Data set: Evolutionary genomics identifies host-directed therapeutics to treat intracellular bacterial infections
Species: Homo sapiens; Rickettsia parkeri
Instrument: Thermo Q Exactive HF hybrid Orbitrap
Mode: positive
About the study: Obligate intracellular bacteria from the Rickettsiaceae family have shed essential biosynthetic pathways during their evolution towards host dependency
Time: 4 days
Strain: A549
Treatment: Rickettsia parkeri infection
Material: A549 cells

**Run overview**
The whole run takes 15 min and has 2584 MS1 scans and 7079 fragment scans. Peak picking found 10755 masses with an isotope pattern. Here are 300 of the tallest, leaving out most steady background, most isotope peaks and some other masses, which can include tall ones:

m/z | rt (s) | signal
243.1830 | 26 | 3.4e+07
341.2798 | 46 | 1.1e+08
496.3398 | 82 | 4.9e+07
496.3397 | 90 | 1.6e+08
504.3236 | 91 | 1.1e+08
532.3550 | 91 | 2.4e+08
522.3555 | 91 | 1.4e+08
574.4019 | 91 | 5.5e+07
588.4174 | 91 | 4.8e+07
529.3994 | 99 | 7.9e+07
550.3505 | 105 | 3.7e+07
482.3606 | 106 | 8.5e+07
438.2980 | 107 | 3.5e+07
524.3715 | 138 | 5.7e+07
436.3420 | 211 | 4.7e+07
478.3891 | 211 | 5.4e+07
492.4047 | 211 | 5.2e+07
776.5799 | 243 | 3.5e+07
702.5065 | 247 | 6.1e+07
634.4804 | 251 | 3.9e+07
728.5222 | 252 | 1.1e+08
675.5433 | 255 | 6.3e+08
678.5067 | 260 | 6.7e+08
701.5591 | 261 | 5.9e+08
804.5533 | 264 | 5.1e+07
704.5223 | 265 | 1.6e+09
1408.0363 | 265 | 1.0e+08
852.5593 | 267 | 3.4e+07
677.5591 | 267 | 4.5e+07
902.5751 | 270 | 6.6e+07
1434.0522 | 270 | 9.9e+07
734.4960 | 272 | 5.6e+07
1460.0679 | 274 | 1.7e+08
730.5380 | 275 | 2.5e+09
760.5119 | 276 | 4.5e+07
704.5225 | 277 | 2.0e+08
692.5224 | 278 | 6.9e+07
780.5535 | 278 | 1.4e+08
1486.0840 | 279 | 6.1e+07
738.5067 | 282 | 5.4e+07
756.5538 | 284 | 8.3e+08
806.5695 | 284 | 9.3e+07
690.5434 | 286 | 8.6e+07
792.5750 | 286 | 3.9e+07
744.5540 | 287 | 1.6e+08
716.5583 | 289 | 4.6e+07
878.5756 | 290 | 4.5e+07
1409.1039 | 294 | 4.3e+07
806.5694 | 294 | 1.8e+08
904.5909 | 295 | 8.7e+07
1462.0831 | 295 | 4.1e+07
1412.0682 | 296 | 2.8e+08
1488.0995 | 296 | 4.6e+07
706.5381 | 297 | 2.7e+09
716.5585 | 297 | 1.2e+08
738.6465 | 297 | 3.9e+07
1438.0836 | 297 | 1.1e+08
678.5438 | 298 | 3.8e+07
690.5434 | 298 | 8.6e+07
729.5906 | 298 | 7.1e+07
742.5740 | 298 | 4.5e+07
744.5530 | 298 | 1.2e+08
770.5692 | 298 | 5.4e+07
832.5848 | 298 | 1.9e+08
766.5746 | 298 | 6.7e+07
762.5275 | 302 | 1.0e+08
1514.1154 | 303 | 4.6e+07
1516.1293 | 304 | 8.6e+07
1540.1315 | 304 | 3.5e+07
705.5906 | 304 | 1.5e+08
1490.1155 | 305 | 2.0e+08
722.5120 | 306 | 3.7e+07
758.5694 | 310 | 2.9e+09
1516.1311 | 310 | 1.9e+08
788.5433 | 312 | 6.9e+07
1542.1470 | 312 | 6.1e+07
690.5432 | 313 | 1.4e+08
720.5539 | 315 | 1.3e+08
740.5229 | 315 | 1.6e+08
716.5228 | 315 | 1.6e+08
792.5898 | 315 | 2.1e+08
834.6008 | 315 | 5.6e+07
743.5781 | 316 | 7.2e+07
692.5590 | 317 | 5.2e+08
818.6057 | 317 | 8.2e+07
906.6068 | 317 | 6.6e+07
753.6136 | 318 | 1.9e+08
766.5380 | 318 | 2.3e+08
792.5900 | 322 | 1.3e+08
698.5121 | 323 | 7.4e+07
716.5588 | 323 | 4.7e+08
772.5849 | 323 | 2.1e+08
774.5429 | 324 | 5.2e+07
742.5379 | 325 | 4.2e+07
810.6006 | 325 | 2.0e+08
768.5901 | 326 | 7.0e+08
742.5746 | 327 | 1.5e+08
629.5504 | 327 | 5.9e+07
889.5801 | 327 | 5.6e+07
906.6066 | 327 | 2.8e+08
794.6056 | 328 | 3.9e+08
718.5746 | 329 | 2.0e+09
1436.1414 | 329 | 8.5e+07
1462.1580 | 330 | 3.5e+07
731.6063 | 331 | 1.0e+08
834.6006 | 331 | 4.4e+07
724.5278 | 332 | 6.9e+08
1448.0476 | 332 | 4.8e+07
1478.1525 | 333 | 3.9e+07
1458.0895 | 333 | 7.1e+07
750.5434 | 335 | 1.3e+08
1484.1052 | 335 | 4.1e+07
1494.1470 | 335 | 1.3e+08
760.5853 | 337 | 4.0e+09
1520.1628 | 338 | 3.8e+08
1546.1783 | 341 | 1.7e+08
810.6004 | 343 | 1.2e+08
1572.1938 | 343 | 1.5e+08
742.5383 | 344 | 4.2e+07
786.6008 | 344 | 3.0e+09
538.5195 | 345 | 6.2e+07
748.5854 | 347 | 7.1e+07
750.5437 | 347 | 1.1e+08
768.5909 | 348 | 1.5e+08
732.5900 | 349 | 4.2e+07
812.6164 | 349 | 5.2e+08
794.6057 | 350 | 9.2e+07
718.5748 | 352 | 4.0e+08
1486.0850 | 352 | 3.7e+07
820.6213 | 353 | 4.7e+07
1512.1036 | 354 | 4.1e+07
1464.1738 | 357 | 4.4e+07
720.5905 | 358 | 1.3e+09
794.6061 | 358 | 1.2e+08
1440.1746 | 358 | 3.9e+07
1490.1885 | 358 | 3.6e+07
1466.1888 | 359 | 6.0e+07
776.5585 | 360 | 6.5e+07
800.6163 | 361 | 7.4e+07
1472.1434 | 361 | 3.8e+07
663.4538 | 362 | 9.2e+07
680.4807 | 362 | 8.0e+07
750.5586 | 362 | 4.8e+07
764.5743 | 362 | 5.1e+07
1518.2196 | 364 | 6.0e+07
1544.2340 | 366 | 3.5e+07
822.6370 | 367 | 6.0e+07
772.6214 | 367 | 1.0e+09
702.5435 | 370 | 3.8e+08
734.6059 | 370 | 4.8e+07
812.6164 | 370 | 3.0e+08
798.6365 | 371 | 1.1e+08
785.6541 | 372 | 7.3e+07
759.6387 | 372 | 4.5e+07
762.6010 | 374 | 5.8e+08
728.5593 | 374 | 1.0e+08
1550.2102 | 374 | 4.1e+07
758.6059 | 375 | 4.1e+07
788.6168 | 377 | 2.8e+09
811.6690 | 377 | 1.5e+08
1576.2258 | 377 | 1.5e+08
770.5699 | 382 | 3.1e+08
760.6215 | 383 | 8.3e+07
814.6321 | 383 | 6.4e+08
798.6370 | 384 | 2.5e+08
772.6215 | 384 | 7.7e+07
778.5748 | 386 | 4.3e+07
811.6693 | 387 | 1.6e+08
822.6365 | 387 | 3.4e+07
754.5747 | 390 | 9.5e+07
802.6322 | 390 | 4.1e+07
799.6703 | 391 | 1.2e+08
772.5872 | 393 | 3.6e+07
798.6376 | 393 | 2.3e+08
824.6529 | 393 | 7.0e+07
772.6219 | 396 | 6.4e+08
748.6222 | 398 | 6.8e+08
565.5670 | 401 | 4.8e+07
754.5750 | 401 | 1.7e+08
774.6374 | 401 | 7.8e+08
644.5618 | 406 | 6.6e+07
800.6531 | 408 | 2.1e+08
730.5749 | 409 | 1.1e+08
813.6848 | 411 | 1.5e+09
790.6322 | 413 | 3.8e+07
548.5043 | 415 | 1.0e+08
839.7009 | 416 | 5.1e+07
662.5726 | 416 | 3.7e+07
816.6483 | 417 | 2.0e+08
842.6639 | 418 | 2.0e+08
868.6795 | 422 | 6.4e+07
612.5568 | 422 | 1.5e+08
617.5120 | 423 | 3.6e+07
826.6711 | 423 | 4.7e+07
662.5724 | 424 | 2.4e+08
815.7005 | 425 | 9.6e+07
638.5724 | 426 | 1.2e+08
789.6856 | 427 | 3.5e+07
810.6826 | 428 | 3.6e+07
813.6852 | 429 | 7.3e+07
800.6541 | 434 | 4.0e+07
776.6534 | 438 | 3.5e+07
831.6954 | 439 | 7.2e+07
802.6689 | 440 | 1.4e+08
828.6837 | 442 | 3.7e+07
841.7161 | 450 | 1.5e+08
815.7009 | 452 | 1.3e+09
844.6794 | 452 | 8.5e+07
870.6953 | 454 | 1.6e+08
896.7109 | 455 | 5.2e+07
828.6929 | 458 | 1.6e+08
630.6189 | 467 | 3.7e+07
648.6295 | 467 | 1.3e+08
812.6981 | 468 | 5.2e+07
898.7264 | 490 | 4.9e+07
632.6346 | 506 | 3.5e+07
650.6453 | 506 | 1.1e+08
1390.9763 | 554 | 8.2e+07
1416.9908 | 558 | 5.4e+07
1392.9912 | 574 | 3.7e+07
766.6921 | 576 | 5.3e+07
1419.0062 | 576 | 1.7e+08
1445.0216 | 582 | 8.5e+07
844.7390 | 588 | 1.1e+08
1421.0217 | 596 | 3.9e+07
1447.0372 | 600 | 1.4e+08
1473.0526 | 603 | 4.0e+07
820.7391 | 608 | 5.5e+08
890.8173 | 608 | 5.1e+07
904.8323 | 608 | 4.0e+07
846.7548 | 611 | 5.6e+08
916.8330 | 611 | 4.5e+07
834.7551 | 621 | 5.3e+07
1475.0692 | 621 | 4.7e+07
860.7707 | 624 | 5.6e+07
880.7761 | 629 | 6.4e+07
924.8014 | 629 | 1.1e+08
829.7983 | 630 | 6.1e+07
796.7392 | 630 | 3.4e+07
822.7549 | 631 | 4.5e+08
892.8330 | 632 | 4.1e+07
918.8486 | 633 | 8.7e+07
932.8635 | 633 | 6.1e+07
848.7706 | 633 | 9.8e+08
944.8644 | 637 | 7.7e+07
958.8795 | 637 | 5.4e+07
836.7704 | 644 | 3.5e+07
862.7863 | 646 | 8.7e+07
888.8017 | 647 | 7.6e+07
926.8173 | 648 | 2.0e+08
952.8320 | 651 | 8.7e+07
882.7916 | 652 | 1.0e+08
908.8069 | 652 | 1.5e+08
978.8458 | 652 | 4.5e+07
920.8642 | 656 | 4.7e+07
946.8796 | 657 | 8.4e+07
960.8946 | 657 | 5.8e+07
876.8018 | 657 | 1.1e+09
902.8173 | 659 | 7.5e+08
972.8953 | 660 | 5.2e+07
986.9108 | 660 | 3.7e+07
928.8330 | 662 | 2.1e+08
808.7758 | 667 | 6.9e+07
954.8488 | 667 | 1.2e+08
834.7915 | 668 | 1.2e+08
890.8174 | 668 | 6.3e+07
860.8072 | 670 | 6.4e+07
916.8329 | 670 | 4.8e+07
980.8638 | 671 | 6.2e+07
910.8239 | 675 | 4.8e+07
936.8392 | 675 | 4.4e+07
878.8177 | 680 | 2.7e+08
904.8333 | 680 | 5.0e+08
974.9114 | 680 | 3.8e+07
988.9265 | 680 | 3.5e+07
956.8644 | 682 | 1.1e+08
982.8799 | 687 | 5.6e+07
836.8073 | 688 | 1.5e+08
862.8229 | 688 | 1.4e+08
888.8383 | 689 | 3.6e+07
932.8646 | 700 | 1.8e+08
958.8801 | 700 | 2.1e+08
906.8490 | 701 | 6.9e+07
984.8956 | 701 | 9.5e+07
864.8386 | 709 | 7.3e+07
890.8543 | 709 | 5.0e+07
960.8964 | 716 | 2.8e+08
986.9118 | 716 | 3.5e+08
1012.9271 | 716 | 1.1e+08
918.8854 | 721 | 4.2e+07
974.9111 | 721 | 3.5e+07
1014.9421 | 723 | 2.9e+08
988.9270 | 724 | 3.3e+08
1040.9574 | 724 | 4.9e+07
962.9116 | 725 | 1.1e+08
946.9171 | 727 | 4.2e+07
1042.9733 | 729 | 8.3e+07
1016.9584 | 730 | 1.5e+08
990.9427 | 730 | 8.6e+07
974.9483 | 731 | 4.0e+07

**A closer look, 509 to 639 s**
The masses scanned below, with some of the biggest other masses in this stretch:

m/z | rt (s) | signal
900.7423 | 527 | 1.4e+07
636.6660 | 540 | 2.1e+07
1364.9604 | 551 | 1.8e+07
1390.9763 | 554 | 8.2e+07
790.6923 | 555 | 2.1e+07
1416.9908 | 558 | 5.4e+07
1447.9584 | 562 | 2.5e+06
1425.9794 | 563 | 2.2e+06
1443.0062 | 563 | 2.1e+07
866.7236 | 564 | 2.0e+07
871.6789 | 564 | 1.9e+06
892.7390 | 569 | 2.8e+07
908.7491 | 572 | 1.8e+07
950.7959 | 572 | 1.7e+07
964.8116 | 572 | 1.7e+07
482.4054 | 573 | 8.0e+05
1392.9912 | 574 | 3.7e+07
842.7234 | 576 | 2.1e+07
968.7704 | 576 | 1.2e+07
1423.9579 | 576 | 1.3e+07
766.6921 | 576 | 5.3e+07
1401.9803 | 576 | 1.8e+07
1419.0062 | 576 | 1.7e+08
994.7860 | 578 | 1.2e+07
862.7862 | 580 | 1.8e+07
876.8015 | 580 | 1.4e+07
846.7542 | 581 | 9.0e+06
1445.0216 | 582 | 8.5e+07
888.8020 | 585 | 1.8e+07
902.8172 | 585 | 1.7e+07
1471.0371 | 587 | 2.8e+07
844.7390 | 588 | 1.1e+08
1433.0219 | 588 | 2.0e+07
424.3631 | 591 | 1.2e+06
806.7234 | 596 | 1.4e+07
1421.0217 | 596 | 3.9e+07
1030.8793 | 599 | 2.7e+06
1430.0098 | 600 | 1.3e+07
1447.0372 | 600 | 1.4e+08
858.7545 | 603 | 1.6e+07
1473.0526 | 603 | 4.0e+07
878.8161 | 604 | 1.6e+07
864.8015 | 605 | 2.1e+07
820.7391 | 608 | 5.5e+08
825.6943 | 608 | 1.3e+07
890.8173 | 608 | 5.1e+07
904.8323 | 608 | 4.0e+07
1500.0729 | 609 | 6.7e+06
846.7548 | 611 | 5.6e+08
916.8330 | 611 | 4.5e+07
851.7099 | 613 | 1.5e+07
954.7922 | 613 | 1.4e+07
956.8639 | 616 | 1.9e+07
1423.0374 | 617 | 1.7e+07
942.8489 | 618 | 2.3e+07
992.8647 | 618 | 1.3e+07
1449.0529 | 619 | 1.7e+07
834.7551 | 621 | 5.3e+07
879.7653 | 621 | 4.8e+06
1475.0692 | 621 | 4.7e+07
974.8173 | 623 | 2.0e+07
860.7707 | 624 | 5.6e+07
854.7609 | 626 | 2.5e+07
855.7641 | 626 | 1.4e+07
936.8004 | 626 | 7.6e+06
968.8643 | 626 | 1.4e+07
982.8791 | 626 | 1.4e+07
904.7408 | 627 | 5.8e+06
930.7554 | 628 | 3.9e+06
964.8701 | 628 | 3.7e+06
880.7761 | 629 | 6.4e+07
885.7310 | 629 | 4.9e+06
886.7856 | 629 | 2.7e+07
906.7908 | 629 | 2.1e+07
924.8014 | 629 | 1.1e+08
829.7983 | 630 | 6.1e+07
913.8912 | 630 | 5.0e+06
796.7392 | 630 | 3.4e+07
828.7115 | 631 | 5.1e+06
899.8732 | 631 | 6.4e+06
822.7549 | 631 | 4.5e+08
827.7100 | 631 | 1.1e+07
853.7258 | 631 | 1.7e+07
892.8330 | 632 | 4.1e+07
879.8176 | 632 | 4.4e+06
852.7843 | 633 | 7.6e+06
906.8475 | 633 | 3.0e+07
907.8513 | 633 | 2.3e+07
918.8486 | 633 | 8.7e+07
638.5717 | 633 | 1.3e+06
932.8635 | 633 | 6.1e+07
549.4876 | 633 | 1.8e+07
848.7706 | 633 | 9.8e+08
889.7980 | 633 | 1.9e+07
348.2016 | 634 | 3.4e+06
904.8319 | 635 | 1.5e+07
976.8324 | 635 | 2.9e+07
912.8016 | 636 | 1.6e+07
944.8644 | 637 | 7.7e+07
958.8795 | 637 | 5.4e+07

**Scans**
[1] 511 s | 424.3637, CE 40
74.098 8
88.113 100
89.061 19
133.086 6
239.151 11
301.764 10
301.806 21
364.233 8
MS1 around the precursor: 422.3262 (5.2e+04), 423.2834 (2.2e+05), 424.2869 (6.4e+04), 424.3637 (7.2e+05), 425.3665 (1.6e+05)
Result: Ion formula C22H50NO6+; adduct and structure open. (p = 0.94) Likely class: Organooxygen compounds.

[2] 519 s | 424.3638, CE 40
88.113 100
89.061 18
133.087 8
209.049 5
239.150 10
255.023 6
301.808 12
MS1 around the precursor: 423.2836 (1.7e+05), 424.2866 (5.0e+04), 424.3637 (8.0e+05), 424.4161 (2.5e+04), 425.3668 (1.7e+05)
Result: Ion formula C22H50NO6+; adduct and structure open. (p = 0.94) Likely class: Organooxygen compounds.

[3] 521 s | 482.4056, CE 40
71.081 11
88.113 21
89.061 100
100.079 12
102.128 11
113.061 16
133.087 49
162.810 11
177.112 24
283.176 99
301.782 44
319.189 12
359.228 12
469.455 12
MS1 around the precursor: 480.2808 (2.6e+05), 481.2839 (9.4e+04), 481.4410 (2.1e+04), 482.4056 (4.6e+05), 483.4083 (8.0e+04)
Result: Ion formula C25H56NO7+; adduct and structure open.

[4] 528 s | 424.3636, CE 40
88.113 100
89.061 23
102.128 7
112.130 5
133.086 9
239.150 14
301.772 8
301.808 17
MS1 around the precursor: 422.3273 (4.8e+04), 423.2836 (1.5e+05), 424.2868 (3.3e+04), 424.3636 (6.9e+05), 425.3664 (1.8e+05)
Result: Ion formula C22H50NO6+; adduct and structure open. (p = 0.94) Likely class: Organooxygen compounds.

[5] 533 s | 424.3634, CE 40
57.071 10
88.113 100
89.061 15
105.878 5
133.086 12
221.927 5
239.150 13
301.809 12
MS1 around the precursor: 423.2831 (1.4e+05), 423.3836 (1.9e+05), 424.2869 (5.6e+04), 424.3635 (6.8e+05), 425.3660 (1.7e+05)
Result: Fragments: 239.150 C10H23O6+, 57.071 C4H9+. Tentative composition C22H50NO6+. (p = 0.86) Likely class: Organooxygen compounds.

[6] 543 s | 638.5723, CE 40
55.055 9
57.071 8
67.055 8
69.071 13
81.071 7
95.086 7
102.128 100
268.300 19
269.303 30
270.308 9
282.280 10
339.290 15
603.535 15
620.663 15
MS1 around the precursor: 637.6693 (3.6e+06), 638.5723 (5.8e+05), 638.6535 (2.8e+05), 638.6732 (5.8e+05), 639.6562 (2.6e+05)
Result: Fragment formulas: 69.071 C5H9+, 57.071 C4H9+, 55.055 C4H7+. Ion formula C39H76NO5+; adduct and structure open. (p = 0.93) Likely class: Glycerolipids.

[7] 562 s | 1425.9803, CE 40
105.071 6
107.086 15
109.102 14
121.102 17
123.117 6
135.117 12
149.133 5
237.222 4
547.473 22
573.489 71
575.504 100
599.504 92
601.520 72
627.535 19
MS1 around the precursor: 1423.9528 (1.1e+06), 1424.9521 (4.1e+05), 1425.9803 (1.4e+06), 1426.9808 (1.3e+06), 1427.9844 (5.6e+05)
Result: Assigned ions: 135.117 C10H15+, 123.117 C9H15+, 121.102 C9H13+, 109.102 C8H13+, 107.086 C8H11+, 105.071 C8H9+. Ion formula C79H143O17P2+; adduct and structure open. Some main peaks are unassigned, so the spectrum may be mixed.

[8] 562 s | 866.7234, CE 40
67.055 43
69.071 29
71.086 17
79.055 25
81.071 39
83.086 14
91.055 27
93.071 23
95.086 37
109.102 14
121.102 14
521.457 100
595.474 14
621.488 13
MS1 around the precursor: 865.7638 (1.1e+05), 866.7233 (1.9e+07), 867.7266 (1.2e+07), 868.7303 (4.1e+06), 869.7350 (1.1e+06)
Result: Fragment formulas: 95.086 C7H11+, 81.071 C6H9+, 69.071 C5H9+, 67.055 C5H7+. Lipid: TG 52:7 (C55H92O6, [M+NH4]+).

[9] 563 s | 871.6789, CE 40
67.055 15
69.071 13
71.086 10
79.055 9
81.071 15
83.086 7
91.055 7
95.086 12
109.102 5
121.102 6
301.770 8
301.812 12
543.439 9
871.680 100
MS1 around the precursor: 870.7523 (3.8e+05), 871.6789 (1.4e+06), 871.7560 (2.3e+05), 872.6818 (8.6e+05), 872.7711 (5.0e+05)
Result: Appears at about the same time as scan 8, and the two masses fit one molecule, C55H92O6, as [M+NH4]+ there and [M+Na]+ here. So this ion is probably C55H92NaO6+.

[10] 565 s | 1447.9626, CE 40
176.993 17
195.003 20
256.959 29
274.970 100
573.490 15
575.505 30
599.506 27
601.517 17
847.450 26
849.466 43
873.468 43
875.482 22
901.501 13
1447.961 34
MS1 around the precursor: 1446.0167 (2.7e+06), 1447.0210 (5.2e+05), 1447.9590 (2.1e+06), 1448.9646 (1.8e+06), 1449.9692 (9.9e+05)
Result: Comes out with scan 7, and together they fit one molecule, C79H142O17P2, as [M+H]+ there and [M+Na]+ here. Assigned ions: 195.003 C3H9NaO6P+, 176.993 C3H7NaO5P+. A weak lead: CL 70:6, C79H142O17P2, [M+Na]+. Some main peaks are unassigned, so the spectrum may be mixed.

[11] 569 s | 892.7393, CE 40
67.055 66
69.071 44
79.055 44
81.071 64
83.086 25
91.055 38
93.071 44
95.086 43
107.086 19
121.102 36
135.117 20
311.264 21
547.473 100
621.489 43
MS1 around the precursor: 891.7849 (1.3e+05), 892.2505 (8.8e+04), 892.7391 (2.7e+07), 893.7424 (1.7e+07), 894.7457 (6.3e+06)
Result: Assigned product ions: 93.071 C7H9+, 81.071 C6H9+, 67.055 C5H7+. Ion formula C57H98NO6+; adduct and structure open. (p = 1.00) Likely class: Glycerolipids.

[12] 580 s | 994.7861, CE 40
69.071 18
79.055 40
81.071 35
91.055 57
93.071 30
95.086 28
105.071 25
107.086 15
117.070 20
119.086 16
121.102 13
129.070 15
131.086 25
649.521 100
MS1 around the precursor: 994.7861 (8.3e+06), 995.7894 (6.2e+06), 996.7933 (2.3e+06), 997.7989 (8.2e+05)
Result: Assigned ions: 131.086 C10H11+, 95.086 C7H11+, 93.071 C7H9+, 91.055 C7H7+, 81.071 C6H9+, 79.055 C6H7+. Ion formula C65H104NO6+; adduct and structure open. (p = 1.00) Likely class: Glycerolipids.

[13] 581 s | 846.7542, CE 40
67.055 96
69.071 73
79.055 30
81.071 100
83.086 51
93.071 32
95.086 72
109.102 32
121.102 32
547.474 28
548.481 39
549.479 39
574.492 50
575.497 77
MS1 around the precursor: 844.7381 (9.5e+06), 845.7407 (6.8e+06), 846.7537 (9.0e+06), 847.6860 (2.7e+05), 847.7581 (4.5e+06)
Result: Tentative composition C53H100NO6+. This scan alone may not settle the call. (p = 0.89)

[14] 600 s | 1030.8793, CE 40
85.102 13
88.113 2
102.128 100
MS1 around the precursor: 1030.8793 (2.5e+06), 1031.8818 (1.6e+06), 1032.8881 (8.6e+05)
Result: Tentative composition C67H116NO6+. The call may need more than this one scan. (p = 0.71)

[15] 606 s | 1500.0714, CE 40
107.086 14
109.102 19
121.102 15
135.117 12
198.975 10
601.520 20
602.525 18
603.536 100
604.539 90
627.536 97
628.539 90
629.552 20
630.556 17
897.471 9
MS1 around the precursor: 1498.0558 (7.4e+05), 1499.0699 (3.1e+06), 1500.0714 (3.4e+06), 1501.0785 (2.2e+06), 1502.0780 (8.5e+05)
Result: Ion formula C83H154NO17P2+; adduct and structure open. What was isolated is the M+1 isotope of that ion.

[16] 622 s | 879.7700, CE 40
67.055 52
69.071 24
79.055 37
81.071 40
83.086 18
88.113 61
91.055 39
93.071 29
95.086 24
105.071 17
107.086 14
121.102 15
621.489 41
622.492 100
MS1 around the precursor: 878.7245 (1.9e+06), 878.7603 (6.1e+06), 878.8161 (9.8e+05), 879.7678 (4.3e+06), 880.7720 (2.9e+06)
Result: By mass alone: 91.055 C7H7+, 88.113 C5H14N+, 81.071 C6H9+, 79.055 C6H7+, 67.055 C5H7+. Possible markers: 91.055 (benzyl or tropylium). No confident formula. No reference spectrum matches.

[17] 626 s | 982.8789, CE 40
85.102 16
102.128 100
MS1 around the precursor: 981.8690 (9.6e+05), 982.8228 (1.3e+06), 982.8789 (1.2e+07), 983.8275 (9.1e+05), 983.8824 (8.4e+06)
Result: Tentative composition C63H116NO6+. (p = 0.89) Likely class: Glycerolipids. This scan alone may not settle the call.

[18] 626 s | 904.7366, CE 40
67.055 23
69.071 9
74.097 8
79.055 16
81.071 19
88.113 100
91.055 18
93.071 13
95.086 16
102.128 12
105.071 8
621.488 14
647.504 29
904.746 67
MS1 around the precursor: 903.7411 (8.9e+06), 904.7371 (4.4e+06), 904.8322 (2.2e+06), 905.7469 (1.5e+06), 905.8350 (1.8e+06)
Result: By mass alone: 95.086 C7H11+, 91.055 C7H7+, 88.113 C5H14N+, 81.071 C6H9+, 67.055 C5H7+. Possible markers: 91.055 (benzyl or tropylium). No confident formula. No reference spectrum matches.

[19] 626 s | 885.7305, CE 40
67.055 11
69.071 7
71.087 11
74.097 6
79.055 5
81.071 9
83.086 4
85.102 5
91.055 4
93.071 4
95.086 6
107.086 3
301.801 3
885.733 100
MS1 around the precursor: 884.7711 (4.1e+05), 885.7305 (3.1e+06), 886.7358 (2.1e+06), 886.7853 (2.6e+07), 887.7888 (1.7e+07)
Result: Tentative composition C57H98NaO5+. Another ion of the same compound would help confirm this. (p = 0.56)

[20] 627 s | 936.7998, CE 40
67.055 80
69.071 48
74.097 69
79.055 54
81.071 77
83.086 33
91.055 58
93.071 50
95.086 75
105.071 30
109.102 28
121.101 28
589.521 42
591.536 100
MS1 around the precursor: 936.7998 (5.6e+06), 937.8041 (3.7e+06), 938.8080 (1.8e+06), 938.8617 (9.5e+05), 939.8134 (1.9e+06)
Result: Fragments: 95.086 C7H11+, 93.071 C7H9+, 91.055 C7H7+, 81.071 C6H9+, 79.055 C6H7+, 67.055 C5H7+. Ion formula C60H106NO6+; adduct and structure open. (p = 0.91) Likely class: Glycerolipids.

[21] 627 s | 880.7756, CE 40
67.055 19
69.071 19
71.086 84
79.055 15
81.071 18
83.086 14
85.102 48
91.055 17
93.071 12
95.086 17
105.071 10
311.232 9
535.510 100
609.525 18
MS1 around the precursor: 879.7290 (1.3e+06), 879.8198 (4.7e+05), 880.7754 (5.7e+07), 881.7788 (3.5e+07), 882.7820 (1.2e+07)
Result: Fragment formulas: 91.055 C7H7+, 85.102 C6H13+, 81.071 C6H9+, 71.086 C5H11+, 69.071 C5H9+, 67.055 C5H7+. Tentative composition C57H102NO5+. (p = 0.56)

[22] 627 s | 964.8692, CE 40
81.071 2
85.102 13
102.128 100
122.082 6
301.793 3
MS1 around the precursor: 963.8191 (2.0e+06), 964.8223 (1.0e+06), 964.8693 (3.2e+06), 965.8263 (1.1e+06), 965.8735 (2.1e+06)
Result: Tentative composition C63H114NO5+. Another ion of the same compound would help confirm this. (p = 0.79)

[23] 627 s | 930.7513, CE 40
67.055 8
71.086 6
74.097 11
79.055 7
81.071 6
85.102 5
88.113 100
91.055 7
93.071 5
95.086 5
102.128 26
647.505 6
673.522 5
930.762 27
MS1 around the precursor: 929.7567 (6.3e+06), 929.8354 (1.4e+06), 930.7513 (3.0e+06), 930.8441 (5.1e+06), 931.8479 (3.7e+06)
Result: By mass alone: 102.128 C6H16N+, 91.055 C7H7+, 88.113 C5H14N+, 74.097 C4H12N+, 67.055 C5H7+. No confident formula. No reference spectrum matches. The spectrum may be mixed.

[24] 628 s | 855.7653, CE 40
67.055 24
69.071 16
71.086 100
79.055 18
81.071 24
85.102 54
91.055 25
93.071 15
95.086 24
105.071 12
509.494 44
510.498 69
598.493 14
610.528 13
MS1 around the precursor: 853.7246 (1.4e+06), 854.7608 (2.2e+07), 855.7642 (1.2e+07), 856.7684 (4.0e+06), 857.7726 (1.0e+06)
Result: Tentative composition C55H100NO5+.

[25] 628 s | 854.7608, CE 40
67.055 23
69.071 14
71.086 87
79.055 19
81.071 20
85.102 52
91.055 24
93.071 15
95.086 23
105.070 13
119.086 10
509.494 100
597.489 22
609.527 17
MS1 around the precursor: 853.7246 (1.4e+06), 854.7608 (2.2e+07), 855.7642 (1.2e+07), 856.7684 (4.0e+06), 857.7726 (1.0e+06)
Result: Fragments: 95.086 C7H11+, 91.055 C7H7+, 85.102 C6H13+, 71.086 C5H11+. Ion formula C55H100NO5+; adduct and structure open. (p = 0.91) Likely class: Glycerolipids.

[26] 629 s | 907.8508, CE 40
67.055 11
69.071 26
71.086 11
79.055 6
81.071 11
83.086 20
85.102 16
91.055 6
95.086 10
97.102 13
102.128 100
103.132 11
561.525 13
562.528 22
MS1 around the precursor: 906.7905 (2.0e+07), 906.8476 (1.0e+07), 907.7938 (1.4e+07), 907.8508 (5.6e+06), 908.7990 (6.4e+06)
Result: Tentative composition C57H112NO6+. What was isolated is the M+1 isotope of that ion. (p = 0.83) The spectrum may be mixed.

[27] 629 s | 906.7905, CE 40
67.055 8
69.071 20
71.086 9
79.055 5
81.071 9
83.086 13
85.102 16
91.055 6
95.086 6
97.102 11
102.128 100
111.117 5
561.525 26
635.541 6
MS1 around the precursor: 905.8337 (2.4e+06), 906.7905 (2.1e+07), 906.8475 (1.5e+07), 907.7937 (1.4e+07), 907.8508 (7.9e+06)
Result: Assigned product ions: 85.102 C6H13+, 83.086 C6H11+, 69.071 C5H9+. Tentative composition C59H104NO5+. (p = 0.74)

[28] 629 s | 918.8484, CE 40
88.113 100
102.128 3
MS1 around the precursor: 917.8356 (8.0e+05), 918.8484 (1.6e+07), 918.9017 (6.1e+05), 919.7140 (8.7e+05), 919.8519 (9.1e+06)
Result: Tentative composition C58H112NO6+. (p = 0.79) Likely class: Glycerolipids.

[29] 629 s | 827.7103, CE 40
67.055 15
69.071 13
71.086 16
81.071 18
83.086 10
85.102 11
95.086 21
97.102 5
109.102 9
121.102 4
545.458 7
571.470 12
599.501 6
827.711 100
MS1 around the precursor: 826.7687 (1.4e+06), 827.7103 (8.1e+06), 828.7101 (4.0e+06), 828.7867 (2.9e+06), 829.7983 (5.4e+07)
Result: Fragment formulas: 95.086 C7H11+, 81.071 C6H9+. Ion C51H96NaO6+, likely [M+Na]+ of C51H96O6; structure open. (p = 0.89) Likely class: Glycerolipids.

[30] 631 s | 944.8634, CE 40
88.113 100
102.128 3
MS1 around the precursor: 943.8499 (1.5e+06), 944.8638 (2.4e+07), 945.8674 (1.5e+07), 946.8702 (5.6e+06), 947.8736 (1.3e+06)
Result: Tentative composition C60H114NO6+. (p = 0.84)

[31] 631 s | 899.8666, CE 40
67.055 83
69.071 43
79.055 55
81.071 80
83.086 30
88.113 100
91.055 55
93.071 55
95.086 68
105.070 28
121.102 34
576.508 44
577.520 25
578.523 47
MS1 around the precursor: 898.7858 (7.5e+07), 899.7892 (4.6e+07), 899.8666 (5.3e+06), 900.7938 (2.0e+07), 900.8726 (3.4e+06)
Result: By mass alone: 95.086 C7H11+, 93.071 C7H9+, 88.113 C5H14N+, 81.071 C6H9+, 67.055 C5H7+. No confident formula. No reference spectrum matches. The spectrum may be mixed.

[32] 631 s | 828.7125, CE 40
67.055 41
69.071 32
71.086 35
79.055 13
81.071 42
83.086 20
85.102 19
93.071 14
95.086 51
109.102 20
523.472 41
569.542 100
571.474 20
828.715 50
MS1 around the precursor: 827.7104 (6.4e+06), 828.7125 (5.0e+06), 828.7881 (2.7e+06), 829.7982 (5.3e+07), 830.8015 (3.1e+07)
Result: Ion formula C51H96NaO6+; adduct and structure open. (p = 0.93) Likely class: Glycerolipids. What was isolated is the M+1 isotope of that ion.

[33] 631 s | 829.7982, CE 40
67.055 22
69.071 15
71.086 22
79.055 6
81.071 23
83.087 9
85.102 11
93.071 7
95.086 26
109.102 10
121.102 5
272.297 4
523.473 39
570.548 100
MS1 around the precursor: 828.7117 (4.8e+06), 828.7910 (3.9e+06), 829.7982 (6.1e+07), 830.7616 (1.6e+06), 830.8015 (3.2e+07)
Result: By mass alone: 95.086 C7H11+, 81.071 C6H9+, 71.086 C5H11+, 69.071 C5H9+, 67.055 C5H7+. No confident formula. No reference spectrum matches.

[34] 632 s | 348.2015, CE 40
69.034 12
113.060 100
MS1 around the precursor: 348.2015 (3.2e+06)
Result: Tentatively Tetraethylene glycol dimethacrylate, C=C(C)C(=O)OCCOCCOCCOCCOC(=O)C(=C)C or a related isomer (C16H26O7, [M+NH4]+). (p = 0.52).
Chance of each structure for C16H26O7 [M+NH4]+:
  Tetraethylene glycol dimethacrylate, C=C(C)C(=O)OCCOCCOCCOCCOC(=O)C(=C)C (40%)
  CC=CC(=O)OCCOCCOCCOCCOC(=O)C=CC (3%)
  something else (57%)

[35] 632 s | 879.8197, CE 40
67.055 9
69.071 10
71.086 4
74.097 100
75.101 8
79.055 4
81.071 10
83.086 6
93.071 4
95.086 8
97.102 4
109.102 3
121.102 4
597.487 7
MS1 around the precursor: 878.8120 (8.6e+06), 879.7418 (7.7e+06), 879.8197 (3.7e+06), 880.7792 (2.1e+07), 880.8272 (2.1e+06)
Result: Tentative composition C55H108NO6+. What was isolated is the M+1 isotope of that ion. (p = 0.82) The spectrum may be mixed.

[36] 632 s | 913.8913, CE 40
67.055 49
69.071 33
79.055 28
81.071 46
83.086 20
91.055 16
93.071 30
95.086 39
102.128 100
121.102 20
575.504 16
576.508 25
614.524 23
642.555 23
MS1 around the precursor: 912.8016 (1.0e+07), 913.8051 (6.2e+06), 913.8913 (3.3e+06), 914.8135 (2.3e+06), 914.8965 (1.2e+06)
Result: By mass alone: 102.128 C6H16N+, 95.086 C7H11+, 81.071 C6H9+, 69.071 C5H9+, 67.055 C5H7+. No confident formula. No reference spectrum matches. The spectrum may be mixed.

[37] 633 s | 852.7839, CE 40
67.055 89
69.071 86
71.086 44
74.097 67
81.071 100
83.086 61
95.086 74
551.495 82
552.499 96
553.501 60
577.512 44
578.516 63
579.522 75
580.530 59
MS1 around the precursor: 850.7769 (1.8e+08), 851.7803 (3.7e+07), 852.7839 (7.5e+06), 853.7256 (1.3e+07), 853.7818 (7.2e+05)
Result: By mass alone: 95.086 C7H11+, 81.071 C6H9+, 74.097 C4H12N+, 69.071 C5H9+, 67.055 C5H7+. No confident formula. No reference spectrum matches.

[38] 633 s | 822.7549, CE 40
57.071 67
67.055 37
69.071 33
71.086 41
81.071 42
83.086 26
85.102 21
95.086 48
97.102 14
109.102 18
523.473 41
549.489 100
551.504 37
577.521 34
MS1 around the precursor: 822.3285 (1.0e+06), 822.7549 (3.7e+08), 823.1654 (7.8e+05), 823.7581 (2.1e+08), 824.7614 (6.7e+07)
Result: Comes out with scan 29, and together they fit one molecule, C51H96O6, as [M+Na]+ there and [M+NH4]+ here. Assigned product ions: 95.086 C7H11+, 81.071 C6H9+, 57.071 C4H9+. [M+NH4]+ of TG 48:1, C51H96O6 (rule-based lipid annotation).

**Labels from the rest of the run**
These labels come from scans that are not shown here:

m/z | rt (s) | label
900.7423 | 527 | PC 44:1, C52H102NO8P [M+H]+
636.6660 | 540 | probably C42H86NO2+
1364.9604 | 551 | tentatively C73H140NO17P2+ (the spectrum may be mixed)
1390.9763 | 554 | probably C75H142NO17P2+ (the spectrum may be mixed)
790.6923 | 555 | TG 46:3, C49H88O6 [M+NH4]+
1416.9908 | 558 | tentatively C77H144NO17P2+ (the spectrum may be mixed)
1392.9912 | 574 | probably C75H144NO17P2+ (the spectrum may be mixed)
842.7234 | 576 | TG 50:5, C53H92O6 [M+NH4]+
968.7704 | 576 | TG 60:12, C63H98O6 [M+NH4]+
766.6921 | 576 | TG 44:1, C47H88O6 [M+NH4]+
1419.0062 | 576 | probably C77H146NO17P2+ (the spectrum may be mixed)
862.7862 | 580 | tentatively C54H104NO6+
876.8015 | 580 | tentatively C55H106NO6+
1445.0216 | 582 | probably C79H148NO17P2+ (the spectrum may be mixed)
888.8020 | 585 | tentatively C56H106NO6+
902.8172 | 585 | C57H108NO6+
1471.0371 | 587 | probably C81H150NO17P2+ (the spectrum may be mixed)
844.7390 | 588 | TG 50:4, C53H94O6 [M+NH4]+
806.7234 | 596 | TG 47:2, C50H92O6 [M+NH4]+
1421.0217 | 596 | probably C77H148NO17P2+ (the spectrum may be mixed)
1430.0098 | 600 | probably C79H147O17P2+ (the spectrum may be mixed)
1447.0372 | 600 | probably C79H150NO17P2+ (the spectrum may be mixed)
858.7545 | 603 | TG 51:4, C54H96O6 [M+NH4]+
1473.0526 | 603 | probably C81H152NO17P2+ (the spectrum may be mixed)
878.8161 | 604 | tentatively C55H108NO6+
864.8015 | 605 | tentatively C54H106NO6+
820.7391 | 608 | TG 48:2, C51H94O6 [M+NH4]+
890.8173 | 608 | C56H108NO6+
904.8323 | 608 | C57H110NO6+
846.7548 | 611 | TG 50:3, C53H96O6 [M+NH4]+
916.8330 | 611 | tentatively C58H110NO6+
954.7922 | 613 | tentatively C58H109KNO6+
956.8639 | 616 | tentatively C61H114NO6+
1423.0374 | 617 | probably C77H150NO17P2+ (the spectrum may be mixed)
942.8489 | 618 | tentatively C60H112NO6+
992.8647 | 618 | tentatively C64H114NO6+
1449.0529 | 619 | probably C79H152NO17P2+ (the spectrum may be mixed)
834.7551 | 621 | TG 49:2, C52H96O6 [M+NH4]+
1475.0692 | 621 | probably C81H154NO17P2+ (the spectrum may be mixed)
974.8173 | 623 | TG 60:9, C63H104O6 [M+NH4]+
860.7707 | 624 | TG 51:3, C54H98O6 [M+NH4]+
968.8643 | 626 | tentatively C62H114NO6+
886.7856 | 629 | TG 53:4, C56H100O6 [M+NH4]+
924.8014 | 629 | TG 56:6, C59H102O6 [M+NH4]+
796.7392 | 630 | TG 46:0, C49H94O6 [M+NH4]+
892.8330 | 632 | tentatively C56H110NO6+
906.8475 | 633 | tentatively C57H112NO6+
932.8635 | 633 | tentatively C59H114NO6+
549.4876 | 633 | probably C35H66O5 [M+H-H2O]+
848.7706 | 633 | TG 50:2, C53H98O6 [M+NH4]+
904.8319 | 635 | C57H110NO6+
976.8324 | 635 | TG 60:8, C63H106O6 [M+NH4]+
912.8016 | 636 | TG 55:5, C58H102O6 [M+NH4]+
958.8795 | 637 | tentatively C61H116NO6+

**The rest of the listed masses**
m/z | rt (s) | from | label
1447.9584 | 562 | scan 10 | tentatively CL 70:6, C79H142O17P2 [M+Na]+ (the spectrum may be mixed)
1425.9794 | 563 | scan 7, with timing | probably [M+H]+ of the molecule that gives 1447.9584 (tentatively CL 70:6)
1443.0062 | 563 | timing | probably [M+NH4]+ of the molecule that gives 1447.9584 (tentatively CL 70:6)
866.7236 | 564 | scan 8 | TG 52:7, C55H92O6 [M+NH4]+
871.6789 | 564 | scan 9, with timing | probably [M+Na]+ of the molecule that gives 866.7236 (TG 52:7)
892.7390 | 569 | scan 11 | C57H98NO6+
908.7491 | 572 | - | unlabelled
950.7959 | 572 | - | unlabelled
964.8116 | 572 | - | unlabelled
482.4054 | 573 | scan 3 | probably C25H56NO7+
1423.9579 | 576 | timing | probably [M+Na]+ of the molecule that gives 1419.0062 (C77H142O17P2)
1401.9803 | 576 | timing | probably [M+H]+ of the molecule that gives 1419.0062 (C77H142O17P2)
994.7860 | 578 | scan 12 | C65H104NO6+
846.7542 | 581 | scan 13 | tentatively C53H100NO6+
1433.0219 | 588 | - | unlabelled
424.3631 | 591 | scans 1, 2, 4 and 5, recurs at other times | C22H50NO6+ (perhaps background, or a peak's tail)
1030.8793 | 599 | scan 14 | tentatively C67H116NO6+
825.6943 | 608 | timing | probably [M+Na]+ of the molecule that gives 820.7391 (TG 48:2)
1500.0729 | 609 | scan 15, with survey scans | probably an isotope peak of 1499.0684
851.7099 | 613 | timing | probably [M+Na]+ of the molecule that gives 846.7548 (TG 50:3)
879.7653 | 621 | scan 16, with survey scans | probably an isotope peak of 878.7604
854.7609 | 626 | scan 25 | C55H100NO5+
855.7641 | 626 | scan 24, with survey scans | probably an isotope peak of 854.7609
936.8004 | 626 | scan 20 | C60H106NO6+
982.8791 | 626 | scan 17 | tentatively C63H116NO6+
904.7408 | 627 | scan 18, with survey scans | probably an isotope peak of 903.7416
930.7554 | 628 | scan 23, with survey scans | probably an isotope peak of 929.7572
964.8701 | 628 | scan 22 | tentatively C63H114NO5+
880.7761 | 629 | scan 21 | tentatively C57H102NO5+
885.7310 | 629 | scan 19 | tentatively C57H98NaO5+
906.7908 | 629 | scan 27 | tentatively C59H104NO5+
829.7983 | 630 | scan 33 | unlabelled
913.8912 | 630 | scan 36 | unlabelled
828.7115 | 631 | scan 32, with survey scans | probably an isotope peak of 827.7100
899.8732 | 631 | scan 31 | unlabelled
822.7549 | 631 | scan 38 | TG 48:1, C51H96O6 [M+NH4]+
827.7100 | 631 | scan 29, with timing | probably [M+Na]+ of the molecule that gives 822.7549 (TG 48:1)
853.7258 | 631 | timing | probably [M+Na]+ of the molecule that gives 848.7706 (TG 50:2)
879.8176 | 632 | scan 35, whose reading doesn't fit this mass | unlabelled
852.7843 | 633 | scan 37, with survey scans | probably an isotope peak of 848.7706
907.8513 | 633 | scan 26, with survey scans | probably an isotope peak of 906.8475
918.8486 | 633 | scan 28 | tentatively C58H112NO6+
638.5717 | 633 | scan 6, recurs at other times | C39H76NO5+ (perhaps background, or a peak's tail)
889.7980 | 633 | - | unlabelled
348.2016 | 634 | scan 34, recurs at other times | tentatively Tetraethylene glycol dimethacrylate or an isomer, C16H26O7 [M+NH4]+, usually a lab contaminant (perhaps background, or a peak's tail)
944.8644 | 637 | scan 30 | tentatively C60H114NO6+

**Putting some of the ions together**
- At 562 s, 3 masses probably come from one molecule, tentatively CL 70:6 (C79H142O17P2): 1447.9584 [M+Na]+, 1425.9794 [M+H]+ and 1443.0062 [M+NH4]+.
- At 564 s, 2 masses probably come from one molecule, TG 52:7 (C55H92O6): 866.7236 [M+NH4]+ and 871.6789 [M+Na]+.
- At 576 s, 3 masses probably come from one molecule, C77H142O17P2: 1419.0062 [M+NH4]+, 1401.9803 [M+H]+ and 1423.9579 [M+Na]+.
- At 608 s, 2 masses probably come from one molecule, TG 48:2 (C51H94O6): 820.7391 [M+NH4]+ and 825.6943 [M+Na]+.
- At 611 s, 2 masses probably come from one molecule, TG 50:3 (C53H96O6): 846.7548 [M+NH4]+ and 851.7099 [M+Na]+.
- At 631 s, 2 masses probably come from one molecule, TG 48:1 (C51H96O6): 822.7549 [M+NH4]+ and 827.7100 [M+Na]+.
- At 633 s, 2 masses probably come from one molecule, TG 50:2 (C53H98O6): 848.7706 [M+NH4]+ and 853.7258 [M+Na]+.